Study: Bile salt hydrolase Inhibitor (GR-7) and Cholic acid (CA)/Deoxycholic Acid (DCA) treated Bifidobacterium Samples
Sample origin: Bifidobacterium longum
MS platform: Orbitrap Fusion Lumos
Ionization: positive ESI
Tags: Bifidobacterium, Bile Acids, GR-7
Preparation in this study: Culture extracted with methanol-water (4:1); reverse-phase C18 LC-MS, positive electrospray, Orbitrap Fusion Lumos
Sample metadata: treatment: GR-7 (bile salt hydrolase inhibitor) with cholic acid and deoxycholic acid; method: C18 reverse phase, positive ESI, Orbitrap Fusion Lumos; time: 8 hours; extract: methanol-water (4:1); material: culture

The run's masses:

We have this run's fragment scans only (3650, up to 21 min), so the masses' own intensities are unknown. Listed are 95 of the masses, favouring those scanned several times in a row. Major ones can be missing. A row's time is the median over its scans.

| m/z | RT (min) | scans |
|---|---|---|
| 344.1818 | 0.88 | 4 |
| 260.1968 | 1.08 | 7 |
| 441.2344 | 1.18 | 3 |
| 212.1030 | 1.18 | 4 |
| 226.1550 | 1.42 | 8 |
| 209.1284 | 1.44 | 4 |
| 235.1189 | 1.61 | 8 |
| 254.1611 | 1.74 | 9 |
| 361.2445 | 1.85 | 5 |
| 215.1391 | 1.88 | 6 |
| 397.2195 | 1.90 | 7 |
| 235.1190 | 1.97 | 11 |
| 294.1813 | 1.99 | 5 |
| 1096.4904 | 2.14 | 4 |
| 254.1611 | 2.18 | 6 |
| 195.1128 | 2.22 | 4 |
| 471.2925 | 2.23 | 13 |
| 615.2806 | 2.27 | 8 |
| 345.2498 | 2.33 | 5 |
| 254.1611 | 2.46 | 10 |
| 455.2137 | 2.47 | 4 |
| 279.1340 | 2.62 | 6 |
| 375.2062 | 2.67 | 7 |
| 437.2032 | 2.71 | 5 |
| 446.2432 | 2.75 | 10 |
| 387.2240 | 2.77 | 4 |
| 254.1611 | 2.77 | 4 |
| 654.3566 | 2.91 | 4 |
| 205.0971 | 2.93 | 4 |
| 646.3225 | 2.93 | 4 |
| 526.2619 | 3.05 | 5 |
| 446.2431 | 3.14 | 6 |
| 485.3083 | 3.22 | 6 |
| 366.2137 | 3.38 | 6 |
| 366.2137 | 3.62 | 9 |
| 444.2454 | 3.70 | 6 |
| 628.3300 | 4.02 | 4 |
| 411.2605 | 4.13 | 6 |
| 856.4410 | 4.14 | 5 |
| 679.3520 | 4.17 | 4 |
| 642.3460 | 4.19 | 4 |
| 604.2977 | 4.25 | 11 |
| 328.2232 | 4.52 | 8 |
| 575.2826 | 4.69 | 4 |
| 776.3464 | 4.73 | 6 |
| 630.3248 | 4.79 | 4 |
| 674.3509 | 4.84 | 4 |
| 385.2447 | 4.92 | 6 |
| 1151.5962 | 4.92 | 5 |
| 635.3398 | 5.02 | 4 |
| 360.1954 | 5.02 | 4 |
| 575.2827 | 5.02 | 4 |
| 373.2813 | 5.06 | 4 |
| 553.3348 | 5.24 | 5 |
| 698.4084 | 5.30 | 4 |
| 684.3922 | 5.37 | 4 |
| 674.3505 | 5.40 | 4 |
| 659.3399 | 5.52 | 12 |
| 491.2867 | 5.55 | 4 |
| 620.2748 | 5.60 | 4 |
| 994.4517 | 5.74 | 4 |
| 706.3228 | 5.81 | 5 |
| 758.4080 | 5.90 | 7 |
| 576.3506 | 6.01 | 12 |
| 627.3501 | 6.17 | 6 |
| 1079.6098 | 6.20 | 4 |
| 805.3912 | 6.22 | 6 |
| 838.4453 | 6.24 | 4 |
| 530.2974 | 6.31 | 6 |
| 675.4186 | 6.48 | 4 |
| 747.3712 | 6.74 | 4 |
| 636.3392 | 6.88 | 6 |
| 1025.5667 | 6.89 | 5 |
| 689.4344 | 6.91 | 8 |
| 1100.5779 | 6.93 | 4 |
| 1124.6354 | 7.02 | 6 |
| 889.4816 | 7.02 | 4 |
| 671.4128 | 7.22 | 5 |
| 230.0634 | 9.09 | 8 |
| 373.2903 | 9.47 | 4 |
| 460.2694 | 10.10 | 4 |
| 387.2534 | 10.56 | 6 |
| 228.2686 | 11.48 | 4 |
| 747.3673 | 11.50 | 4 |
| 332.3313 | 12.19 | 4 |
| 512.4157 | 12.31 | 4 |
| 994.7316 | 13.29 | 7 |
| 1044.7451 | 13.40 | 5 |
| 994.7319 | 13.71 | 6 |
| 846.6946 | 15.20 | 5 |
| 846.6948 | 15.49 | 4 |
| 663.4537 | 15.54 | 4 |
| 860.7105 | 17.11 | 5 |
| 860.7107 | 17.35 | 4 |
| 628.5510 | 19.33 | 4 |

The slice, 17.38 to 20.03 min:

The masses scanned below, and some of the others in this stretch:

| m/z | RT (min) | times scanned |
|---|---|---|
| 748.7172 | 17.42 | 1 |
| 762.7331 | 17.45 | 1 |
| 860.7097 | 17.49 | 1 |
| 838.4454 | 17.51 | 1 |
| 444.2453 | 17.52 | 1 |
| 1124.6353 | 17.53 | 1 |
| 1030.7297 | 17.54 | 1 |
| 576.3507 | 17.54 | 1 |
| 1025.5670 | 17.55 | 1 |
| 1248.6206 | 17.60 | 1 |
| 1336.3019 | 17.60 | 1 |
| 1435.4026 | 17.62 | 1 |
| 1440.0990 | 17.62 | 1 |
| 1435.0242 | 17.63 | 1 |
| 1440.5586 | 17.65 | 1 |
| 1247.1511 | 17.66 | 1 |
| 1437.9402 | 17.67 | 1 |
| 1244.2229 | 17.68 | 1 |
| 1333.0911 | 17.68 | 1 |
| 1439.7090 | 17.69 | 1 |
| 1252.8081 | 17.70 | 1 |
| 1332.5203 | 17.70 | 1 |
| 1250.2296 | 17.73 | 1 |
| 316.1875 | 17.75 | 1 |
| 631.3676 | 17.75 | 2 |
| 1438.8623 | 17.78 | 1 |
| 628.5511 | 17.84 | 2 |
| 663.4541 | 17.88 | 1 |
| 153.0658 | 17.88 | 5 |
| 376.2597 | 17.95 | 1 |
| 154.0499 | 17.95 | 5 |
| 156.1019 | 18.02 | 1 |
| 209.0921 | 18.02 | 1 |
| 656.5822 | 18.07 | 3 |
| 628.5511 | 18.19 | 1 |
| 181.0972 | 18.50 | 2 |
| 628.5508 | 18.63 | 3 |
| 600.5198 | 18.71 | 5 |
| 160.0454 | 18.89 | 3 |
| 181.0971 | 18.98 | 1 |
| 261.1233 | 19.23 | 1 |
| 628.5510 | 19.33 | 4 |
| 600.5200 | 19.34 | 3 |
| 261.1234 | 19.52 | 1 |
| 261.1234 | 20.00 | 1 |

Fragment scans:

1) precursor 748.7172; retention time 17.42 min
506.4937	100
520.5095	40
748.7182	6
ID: Tentative formulas, best first: C48H94NO4+, score 0.87. If C48H94NO4+: peaks explained: 520.5095 C34H66NO2+, 506.4937 C33H64NO2+.

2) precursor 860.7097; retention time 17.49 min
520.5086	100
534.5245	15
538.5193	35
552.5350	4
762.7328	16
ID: Best ion formula, uncertain: C49H99NO8P+. Confidence 0.83.
Peak formulas, by exact mass:
- 520.5086: C34H66NO2+
- 534.5245: C35H68NO2+
- 538.5193: C34H68NO3+
- 552.5350: C35H70NO3+
- 762.7328: C49H96NO4+

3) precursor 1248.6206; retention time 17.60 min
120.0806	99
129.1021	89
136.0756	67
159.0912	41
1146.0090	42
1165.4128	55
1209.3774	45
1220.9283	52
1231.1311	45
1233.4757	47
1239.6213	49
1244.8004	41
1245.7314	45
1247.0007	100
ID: By mass alone: 159.0912 C10H11N2+, 136.0756 C8H10NO+, 129.1021 C6H13N2O+, 120.0806 C8H10N+. Commonly read as 159.0912 (tryptophan immonium), 136.0756 (tyrosine immonium), 120.0806 (phenylalanine immonium), though other structures fit.

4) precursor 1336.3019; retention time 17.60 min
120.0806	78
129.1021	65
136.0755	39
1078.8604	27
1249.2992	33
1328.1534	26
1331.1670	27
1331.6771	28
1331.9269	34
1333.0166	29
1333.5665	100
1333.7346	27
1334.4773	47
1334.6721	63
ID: By mass alone: 136.0755 C8H10NO+, 129.1021 C6H13N2O+, 120.0806 C8H10N+. Commonly read as 136.0755 (tyrosine immonium), 120.0806 (phenylalanine immonium), though other structures fit.

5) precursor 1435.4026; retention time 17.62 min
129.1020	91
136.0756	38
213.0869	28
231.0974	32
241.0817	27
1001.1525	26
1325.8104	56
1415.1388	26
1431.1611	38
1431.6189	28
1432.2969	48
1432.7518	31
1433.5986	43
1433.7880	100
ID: By mass alone: 136.0756 C8H10NO+, 129.1020 C6H13N2O+. Commonly read as 136.0756 (tyrosine immonium), though other structures fit.

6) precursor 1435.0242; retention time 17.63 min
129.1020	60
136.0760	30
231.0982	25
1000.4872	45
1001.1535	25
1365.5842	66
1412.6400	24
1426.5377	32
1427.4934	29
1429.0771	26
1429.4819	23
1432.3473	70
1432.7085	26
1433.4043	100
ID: By mass alone: 136.0760 C8H10NO+, 129.1020 C6H13N2O+. Commonly read as 136.0760 (tyrosine immonium), though other structures fit.

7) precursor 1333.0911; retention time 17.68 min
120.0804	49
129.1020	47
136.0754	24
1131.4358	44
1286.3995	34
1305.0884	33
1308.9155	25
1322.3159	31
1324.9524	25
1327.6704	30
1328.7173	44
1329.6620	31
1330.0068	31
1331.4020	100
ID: By mass alone: 136.0754 C8H10NO+, 129.1020 C6H13N2O+, 120.0804 C8H10N+. Commonly read as 136.0754 (tyrosine immonium), 120.0804 (phenylalanine immonium), though other structures fit.

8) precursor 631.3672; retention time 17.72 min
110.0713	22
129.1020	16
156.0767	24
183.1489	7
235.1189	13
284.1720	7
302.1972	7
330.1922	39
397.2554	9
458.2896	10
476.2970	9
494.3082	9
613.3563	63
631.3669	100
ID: Ion C29H47N10O6+, likely [M+H]+ of C29H46N10O6; structure open. Confidence 0.85. Likely class: Polypeptides.
Structure candidates for C29H46N10O6 [M+H]+, most likely first:
- CC(C)CC(NC(=O)C1CCCN1C(=O)C(N)Cc1cnc[nH]1)C(=O)NC(CCCCN)C(=O)NC(Cc1cnc[nH]1)C(=O)O (in silico), p=0.07
- CCC(C)C(NC(=O)C1CCCN1C(=O)C(N)Cc1cnc[nH]1)C(=O)NC(CCCCN)C(=O)NC(Cc1cnc[nH]1)C(=O)O (in silico), p=0.03
- none of these, p=0.90
Peak formulas, by exact mass:
- 110.0713: C5H8N3+
- 129.1020: C6H13N2O+
- 156.0767: C6H10N3O2+
- 183.1489: C10H19N2O+
- 235.1189: C11H15N4O2+
- 284.1720: C12H22N5O3+
- 302.1972: C16H24N5O+
- 330.1922: C17H24N5O2+
- 397.2554: C18H33N6O4+
- 476.2970: C23H38N7O4+
- 494.3082: C23H40N7O5+
- 613.3563: C29H45N10O5+
- 631.3669: C29H47N10O6+ (precursor)

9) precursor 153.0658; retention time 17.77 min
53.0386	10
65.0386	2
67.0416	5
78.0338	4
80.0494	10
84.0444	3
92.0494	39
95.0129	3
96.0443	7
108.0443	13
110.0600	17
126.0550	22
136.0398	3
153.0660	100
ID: [M+H]+ of C7H8N2O2: N1-Methyl-2-pyridone-5-carboxamide, Cn1cc(C(N)=O)ccc1=O, or an isomer much like it. Confidence 0.97. Likely class: Pyridines and derivatives.
Structure candidates for C7H8N2O2 [M+H]+, most likely first:
- N1-Methyl-2-pyridone-5-carboxamide, Cn1cc(C(N)=O)ccc1=O, p=0.48
- none of these, p=0.52
Peak formulas, by exact mass:
- 53.0386: C4H5+
- 65.0386: C5H5+
- 78.0338: C5H4N+
- 80.0494: C5H6N+
- 84.0444: C4H6NO+
- 92.0494: C6H6N+
- 95.0129: C5H3O2+
- 96.0443: C5H6NO+
- 108.0443: C6H6NO+
- 110.0600: C6H8NO+
- 126.0550: C6H8NO2+
- 136.0398: C7H6NO2+
- 153.0660: C7H9N2O2+ (precursor)

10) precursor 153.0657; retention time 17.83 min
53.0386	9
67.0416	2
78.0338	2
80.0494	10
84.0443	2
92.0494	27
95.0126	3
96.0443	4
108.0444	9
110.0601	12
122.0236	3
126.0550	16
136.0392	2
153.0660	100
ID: [M+H]+ of C7H8N2O2: N1-Methyl-2-pyridone-5-carboxamide, Cn1cc(C(N)=O)ccc1=O, or an isomer much like it. Confidence 0.97. Likely class: Pyridines and derivatives.
Structure candidates for C7H8N2O2 [M+H]+, most likely first:
- N1-Methyl-2-pyridone-5-carboxamide, Cn1cc(C(N)=O)ccc1=O, p=0.48
- none of these, p=0.52
Peak formulas, by exact mass:
- 53.0386: C4H5+
- 78.0338: C5H4N+
- 80.0494: C5H6N+
- 84.0443: C4H6NO+
- 92.0494: C6H6N+
- 95.0126: C5H3O2+
- 96.0443: C5H6NO+
- 108.0444: C6H6NO+
- 110.0601: C6H8NO+
- 122.0236: C6H4NO2+
- 126.0550: C6H8NO2+
- 136.0392: C7H6NO2+
- 153.0660: C7H9N2O2+ (precursor)

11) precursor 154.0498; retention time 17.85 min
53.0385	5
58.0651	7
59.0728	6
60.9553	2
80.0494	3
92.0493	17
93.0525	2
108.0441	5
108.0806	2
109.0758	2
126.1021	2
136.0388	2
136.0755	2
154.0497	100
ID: Ion C7H8NO3+, likely [M+H]+ of C7H7NO3; structure open. Confidence 0.93.
Peak formulas, by exact mass:
- 53.0385: C4H5+
- 80.0494: C5H6N+
- 92.0493: C6H6N+
- 108.0441: C6H6NO+
- 136.0388: C7H6NO2+
- 154.0497: C7H8NO3+ (precursor)

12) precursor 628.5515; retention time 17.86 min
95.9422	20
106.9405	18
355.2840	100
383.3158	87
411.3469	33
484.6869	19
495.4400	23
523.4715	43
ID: Lipid: TG 34:0 (C37H70O6, [M+NH4]+). Sum composition; the individual chains are not resolved.
Peak formulas, by exact mass:
- 355.2840: C21H39O4+
- 383.3158: C23H43O4+
- 411.3469: C25H47O4+
- 495.4400: C31H59O4+
- 523.4715: C33H63O4+

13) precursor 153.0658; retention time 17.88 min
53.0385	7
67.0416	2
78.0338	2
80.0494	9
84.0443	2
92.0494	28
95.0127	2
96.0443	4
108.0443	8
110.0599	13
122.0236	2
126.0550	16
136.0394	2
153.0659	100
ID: [M+H]+ of C7H8N2O2: N1-Methyl-2-pyridone-5-carboxamide, Cn1cc(C(N)=O)ccc1=O, or an isomer much like it. Confidence 0.97. Likely class: Pyridines and derivatives.
Structure candidates for C7H8N2O2 [M+H]+, most likely first:
- N1-Methyl-2-pyridone-5-carboxamide, Cn1cc(C(N)=O)ccc1=O, p=0.48
- none of these, p=0.52
Peak formulas, by exact mass:
- 53.0385: C4H5+
- 78.0338: C5H4N+
- 80.0494: C5H6N+
- 84.0443: C4H6NO+
- 92.0494: C6H6N+
- 95.0127: C5H3O2+
- 96.0443: C5H6NO+
- 108.0443: C6H6NO+
- 110.0599: C6H8NO+
- 122.0236: C6H4NO2+
- 126.0550: C6H8NO2+
- 136.0394: C7H6NO2+
- 153.0659: C7H9N2O2+ (precursor)

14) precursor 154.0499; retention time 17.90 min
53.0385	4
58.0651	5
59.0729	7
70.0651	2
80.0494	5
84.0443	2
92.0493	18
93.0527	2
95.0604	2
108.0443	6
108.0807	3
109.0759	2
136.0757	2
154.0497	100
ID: Ion C7H8NO3+, likely [M+H]+ of C7H7NO3; structure open. Confidence 0.96.
Peak formulas, by exact mass:
- 53.0385: C4H5+
- 70.0651: C4H8N+
- 80.0494: C5H6N+
- 84.0443: C4H6NO+
- 92.0493: C6H6N+
- 108.0443: C6H6NO+
- 154.0497: C7H8NO3+ (precursor)

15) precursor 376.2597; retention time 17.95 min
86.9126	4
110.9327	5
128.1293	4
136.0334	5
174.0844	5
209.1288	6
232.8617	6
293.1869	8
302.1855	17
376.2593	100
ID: Best ion formula, uncertain: C21H34N3O3+. This scan alone may not settle the call.

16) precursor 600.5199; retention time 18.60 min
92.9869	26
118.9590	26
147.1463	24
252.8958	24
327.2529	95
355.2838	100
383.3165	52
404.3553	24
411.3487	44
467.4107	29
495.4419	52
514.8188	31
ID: The ion is C35H70NO6+. Confidence 1.00. Likely class: Glycerolipids.
Peak formulas, by exact mass:
- 327.2529: C19H35O4+
- 355.2838: C21H39O4+
- 467.4107: C32H53NO+•
- 495.4419: C31H59O4+

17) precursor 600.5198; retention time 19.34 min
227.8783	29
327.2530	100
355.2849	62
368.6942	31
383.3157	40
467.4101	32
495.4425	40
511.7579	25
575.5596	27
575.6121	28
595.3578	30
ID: The ion is C35H70NO6+. Confidence 0.98.
Peak formulas, by exact mass:
- 327.2530: C19H35O4+
- 355.2849: C21H39O4+
- 383.3157: C23H43O4+
- 467.4101: C29H55O4+
- 495.4425: C34H57NO+•

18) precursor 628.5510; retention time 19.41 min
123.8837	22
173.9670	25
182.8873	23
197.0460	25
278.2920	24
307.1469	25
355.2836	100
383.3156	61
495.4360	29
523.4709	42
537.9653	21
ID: Ion C37H74NO6+, likely [M+NH4]+ of C37H70O6; structure open. Confidence 0.96.
Peak formulas, by exact mass:
- 355.2836: C21H39O4+
- 383.3156: C23H43O4+
- 523.4709: C33H63O4+

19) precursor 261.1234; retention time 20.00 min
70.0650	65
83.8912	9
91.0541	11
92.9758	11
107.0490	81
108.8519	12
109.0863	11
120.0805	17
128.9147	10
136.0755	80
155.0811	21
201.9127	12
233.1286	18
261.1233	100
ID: The ion is C14H17N2O3+. Confidence 1.00. Likely class: Carboxylic acids and derivatives.
Peak formulas, by exact mass:
- 70.0650: C4H8N+
- 91.0541: C7H7+
- 107.0490: C7H7O+
- 120.0805: C8H10N+
- 136.0755: C8H10NO+
- 155.0811: C7H11N2O2+
- 233.1286: C13H17N2O2+
- 261.1233: C14H17N2O3+ (precursor)

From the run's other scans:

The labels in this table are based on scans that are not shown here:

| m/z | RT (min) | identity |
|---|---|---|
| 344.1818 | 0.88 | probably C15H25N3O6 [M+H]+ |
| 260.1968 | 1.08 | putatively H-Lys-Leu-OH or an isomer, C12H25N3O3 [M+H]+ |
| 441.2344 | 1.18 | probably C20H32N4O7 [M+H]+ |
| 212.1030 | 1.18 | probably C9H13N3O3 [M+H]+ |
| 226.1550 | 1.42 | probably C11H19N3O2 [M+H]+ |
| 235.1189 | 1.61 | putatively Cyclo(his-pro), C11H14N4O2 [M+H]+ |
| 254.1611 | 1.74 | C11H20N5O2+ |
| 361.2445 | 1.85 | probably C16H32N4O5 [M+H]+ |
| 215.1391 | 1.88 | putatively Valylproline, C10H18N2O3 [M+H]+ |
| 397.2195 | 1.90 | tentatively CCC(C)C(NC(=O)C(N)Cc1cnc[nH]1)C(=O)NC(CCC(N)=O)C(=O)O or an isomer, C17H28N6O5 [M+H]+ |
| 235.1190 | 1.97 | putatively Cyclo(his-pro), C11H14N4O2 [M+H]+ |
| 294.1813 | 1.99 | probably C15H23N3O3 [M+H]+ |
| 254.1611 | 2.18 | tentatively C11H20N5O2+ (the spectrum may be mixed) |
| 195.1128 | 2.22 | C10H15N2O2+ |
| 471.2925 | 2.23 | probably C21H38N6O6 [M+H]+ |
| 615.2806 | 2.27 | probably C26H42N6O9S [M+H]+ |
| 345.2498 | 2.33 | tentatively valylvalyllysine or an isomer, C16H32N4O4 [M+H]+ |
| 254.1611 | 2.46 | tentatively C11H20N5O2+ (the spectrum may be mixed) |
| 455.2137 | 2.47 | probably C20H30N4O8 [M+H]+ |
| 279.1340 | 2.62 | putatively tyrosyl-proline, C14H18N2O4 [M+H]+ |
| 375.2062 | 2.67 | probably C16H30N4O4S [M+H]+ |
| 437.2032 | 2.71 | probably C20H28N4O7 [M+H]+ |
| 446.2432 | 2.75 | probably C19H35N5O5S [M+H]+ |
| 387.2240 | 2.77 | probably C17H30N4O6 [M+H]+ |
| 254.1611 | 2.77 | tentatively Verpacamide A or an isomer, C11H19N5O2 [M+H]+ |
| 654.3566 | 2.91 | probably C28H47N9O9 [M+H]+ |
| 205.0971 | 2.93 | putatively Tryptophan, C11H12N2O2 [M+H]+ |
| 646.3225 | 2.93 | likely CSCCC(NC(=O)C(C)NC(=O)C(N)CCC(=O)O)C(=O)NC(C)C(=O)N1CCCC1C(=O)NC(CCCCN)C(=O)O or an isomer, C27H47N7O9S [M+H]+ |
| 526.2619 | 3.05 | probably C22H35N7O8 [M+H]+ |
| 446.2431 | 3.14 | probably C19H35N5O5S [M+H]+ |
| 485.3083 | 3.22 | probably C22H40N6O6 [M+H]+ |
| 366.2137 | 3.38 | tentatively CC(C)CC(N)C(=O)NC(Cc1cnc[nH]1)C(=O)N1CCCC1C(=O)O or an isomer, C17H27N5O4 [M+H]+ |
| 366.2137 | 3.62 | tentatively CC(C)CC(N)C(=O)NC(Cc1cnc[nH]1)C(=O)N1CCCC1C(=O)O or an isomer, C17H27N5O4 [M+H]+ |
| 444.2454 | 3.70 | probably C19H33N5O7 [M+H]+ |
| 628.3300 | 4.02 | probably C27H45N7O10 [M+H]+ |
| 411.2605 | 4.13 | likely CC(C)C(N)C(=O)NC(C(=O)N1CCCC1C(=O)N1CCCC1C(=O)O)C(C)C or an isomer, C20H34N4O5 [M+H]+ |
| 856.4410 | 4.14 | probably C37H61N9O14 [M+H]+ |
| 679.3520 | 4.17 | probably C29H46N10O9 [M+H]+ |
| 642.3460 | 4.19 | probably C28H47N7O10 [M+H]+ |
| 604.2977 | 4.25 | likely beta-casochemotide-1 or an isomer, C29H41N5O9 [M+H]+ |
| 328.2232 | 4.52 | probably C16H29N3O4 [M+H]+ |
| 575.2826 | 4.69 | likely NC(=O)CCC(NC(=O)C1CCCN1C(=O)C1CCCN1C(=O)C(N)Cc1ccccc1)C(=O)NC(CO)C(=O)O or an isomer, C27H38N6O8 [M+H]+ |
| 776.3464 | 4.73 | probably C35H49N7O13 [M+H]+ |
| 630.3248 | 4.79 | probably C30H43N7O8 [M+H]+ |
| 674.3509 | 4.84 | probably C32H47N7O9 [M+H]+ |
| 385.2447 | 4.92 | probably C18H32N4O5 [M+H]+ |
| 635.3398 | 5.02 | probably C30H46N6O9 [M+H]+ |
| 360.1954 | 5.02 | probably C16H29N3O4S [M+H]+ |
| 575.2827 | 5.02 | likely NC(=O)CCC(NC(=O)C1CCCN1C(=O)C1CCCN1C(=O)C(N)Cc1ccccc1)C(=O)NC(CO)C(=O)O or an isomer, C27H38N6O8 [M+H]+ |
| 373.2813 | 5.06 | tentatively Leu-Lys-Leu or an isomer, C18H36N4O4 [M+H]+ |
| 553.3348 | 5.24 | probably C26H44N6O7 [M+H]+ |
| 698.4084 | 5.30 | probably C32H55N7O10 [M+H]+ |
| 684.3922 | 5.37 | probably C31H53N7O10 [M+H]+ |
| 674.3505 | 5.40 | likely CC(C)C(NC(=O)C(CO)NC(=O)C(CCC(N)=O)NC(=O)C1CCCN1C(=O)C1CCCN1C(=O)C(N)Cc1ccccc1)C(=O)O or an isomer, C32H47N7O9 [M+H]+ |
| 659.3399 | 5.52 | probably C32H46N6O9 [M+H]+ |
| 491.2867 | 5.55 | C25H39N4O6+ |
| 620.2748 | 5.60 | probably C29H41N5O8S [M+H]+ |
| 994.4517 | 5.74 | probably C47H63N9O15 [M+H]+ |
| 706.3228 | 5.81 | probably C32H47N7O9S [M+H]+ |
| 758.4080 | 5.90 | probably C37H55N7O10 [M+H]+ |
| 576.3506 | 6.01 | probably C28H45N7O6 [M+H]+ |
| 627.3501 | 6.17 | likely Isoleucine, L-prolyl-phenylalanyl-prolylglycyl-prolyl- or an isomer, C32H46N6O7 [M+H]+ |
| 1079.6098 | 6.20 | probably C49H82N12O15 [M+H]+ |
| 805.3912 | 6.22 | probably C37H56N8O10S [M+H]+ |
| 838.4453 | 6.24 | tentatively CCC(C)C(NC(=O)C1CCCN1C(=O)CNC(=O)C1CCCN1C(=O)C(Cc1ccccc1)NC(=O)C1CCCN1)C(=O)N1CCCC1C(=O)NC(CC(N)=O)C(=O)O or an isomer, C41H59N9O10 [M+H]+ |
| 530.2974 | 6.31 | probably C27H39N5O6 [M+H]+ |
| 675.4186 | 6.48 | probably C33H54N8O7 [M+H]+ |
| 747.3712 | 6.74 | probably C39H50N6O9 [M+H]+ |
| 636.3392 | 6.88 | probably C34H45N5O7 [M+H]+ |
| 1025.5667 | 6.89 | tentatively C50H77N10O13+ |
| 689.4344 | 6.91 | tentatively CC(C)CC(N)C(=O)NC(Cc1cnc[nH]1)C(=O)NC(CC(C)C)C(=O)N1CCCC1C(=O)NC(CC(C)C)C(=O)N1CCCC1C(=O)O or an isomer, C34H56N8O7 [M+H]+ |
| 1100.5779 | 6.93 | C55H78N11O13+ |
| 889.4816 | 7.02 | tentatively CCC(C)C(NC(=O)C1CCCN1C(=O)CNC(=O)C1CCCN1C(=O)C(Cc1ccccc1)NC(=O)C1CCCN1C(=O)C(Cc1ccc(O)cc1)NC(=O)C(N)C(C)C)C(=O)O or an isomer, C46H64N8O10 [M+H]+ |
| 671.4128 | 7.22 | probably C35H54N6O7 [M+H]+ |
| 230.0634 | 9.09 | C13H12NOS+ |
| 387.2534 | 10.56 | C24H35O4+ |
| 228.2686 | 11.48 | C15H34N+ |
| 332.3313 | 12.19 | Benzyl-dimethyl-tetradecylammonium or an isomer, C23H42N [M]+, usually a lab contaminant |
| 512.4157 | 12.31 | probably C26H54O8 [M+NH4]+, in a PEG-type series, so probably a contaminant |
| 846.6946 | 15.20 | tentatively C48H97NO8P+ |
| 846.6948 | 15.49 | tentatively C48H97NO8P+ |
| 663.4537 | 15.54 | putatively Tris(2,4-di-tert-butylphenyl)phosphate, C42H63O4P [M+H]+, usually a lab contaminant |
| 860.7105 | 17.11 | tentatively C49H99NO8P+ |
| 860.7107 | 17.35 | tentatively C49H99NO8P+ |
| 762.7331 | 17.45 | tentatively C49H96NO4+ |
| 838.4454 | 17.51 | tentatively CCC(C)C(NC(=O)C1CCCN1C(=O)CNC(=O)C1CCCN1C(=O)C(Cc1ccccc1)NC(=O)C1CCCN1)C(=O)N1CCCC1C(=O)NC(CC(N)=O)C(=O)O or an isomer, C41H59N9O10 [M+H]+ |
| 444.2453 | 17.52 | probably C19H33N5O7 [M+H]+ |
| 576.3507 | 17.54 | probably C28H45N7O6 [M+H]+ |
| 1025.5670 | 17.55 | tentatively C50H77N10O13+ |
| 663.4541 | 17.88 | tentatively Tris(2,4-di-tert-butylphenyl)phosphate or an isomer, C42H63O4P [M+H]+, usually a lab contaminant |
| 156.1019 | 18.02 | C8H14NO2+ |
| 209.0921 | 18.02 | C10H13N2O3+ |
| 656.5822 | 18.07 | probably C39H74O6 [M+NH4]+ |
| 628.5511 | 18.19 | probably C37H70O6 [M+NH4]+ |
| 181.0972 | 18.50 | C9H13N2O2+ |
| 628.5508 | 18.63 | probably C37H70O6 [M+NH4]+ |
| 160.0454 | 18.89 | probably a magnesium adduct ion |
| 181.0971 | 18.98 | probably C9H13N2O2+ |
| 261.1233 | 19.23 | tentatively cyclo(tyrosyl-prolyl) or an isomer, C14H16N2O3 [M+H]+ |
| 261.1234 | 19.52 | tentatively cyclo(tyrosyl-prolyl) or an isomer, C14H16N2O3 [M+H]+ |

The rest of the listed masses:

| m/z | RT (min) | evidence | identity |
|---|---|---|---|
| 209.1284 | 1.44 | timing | probably [M+H-NH3]+ of the molecule that gives 226.1550 (C11H19N3O2) |
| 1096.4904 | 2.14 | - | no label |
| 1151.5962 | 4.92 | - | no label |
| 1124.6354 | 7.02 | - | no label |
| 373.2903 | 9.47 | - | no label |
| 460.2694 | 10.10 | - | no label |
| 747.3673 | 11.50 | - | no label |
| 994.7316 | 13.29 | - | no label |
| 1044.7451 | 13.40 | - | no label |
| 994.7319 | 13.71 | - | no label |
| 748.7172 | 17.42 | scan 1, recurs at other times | no label (perhaps background, or a peak's tail) |
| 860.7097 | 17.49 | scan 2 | tentatively C49H99NO8P+ |
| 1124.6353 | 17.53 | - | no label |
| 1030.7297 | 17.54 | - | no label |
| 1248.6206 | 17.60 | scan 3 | no label |
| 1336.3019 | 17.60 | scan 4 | no label |
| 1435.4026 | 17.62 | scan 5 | no label |
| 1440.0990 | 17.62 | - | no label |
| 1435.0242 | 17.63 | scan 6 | no label |
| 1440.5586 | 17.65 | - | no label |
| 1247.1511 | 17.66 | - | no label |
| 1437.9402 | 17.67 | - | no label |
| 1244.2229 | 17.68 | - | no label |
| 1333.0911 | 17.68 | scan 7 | no label |
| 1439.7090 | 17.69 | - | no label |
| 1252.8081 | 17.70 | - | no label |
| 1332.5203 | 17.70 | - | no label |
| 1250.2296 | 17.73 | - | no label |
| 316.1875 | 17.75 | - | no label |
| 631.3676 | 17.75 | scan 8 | probably C29H46N10O6 [M+H]+ |
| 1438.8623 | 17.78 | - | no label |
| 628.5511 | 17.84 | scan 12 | TG 34:0, C37H70O6 [M+NH4]+ |
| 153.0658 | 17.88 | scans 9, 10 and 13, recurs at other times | N1-Methyl-2-pyridone-5-carboxamide or an isomer, C7H8N2O2 [M+H]+ (perhaps background, or a peak's tail) |
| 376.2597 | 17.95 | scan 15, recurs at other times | tentatively C21H34N3O3+ (perhaps background, or a peak's tail) |
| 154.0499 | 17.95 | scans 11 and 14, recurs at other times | probably C7H7NO3 [M+H]+ (perhaps background, or a peak's tail) |
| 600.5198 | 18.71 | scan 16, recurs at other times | C35H70NO6+ (perhaps background, or a peak's tail) |
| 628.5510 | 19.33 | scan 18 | probably C37H70O6 [M+NH4]+ |
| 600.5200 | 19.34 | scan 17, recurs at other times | C35H70NO6+ (perhaps background, or a peak's tail) |
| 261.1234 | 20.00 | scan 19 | C14H17N2O3+ |

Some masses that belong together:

- At 1.42 min, 2 masses probably come from one molecule, C11H19N3O2: 226.1550 [M+H]+ and 209.1284 [M+H-NH3]+.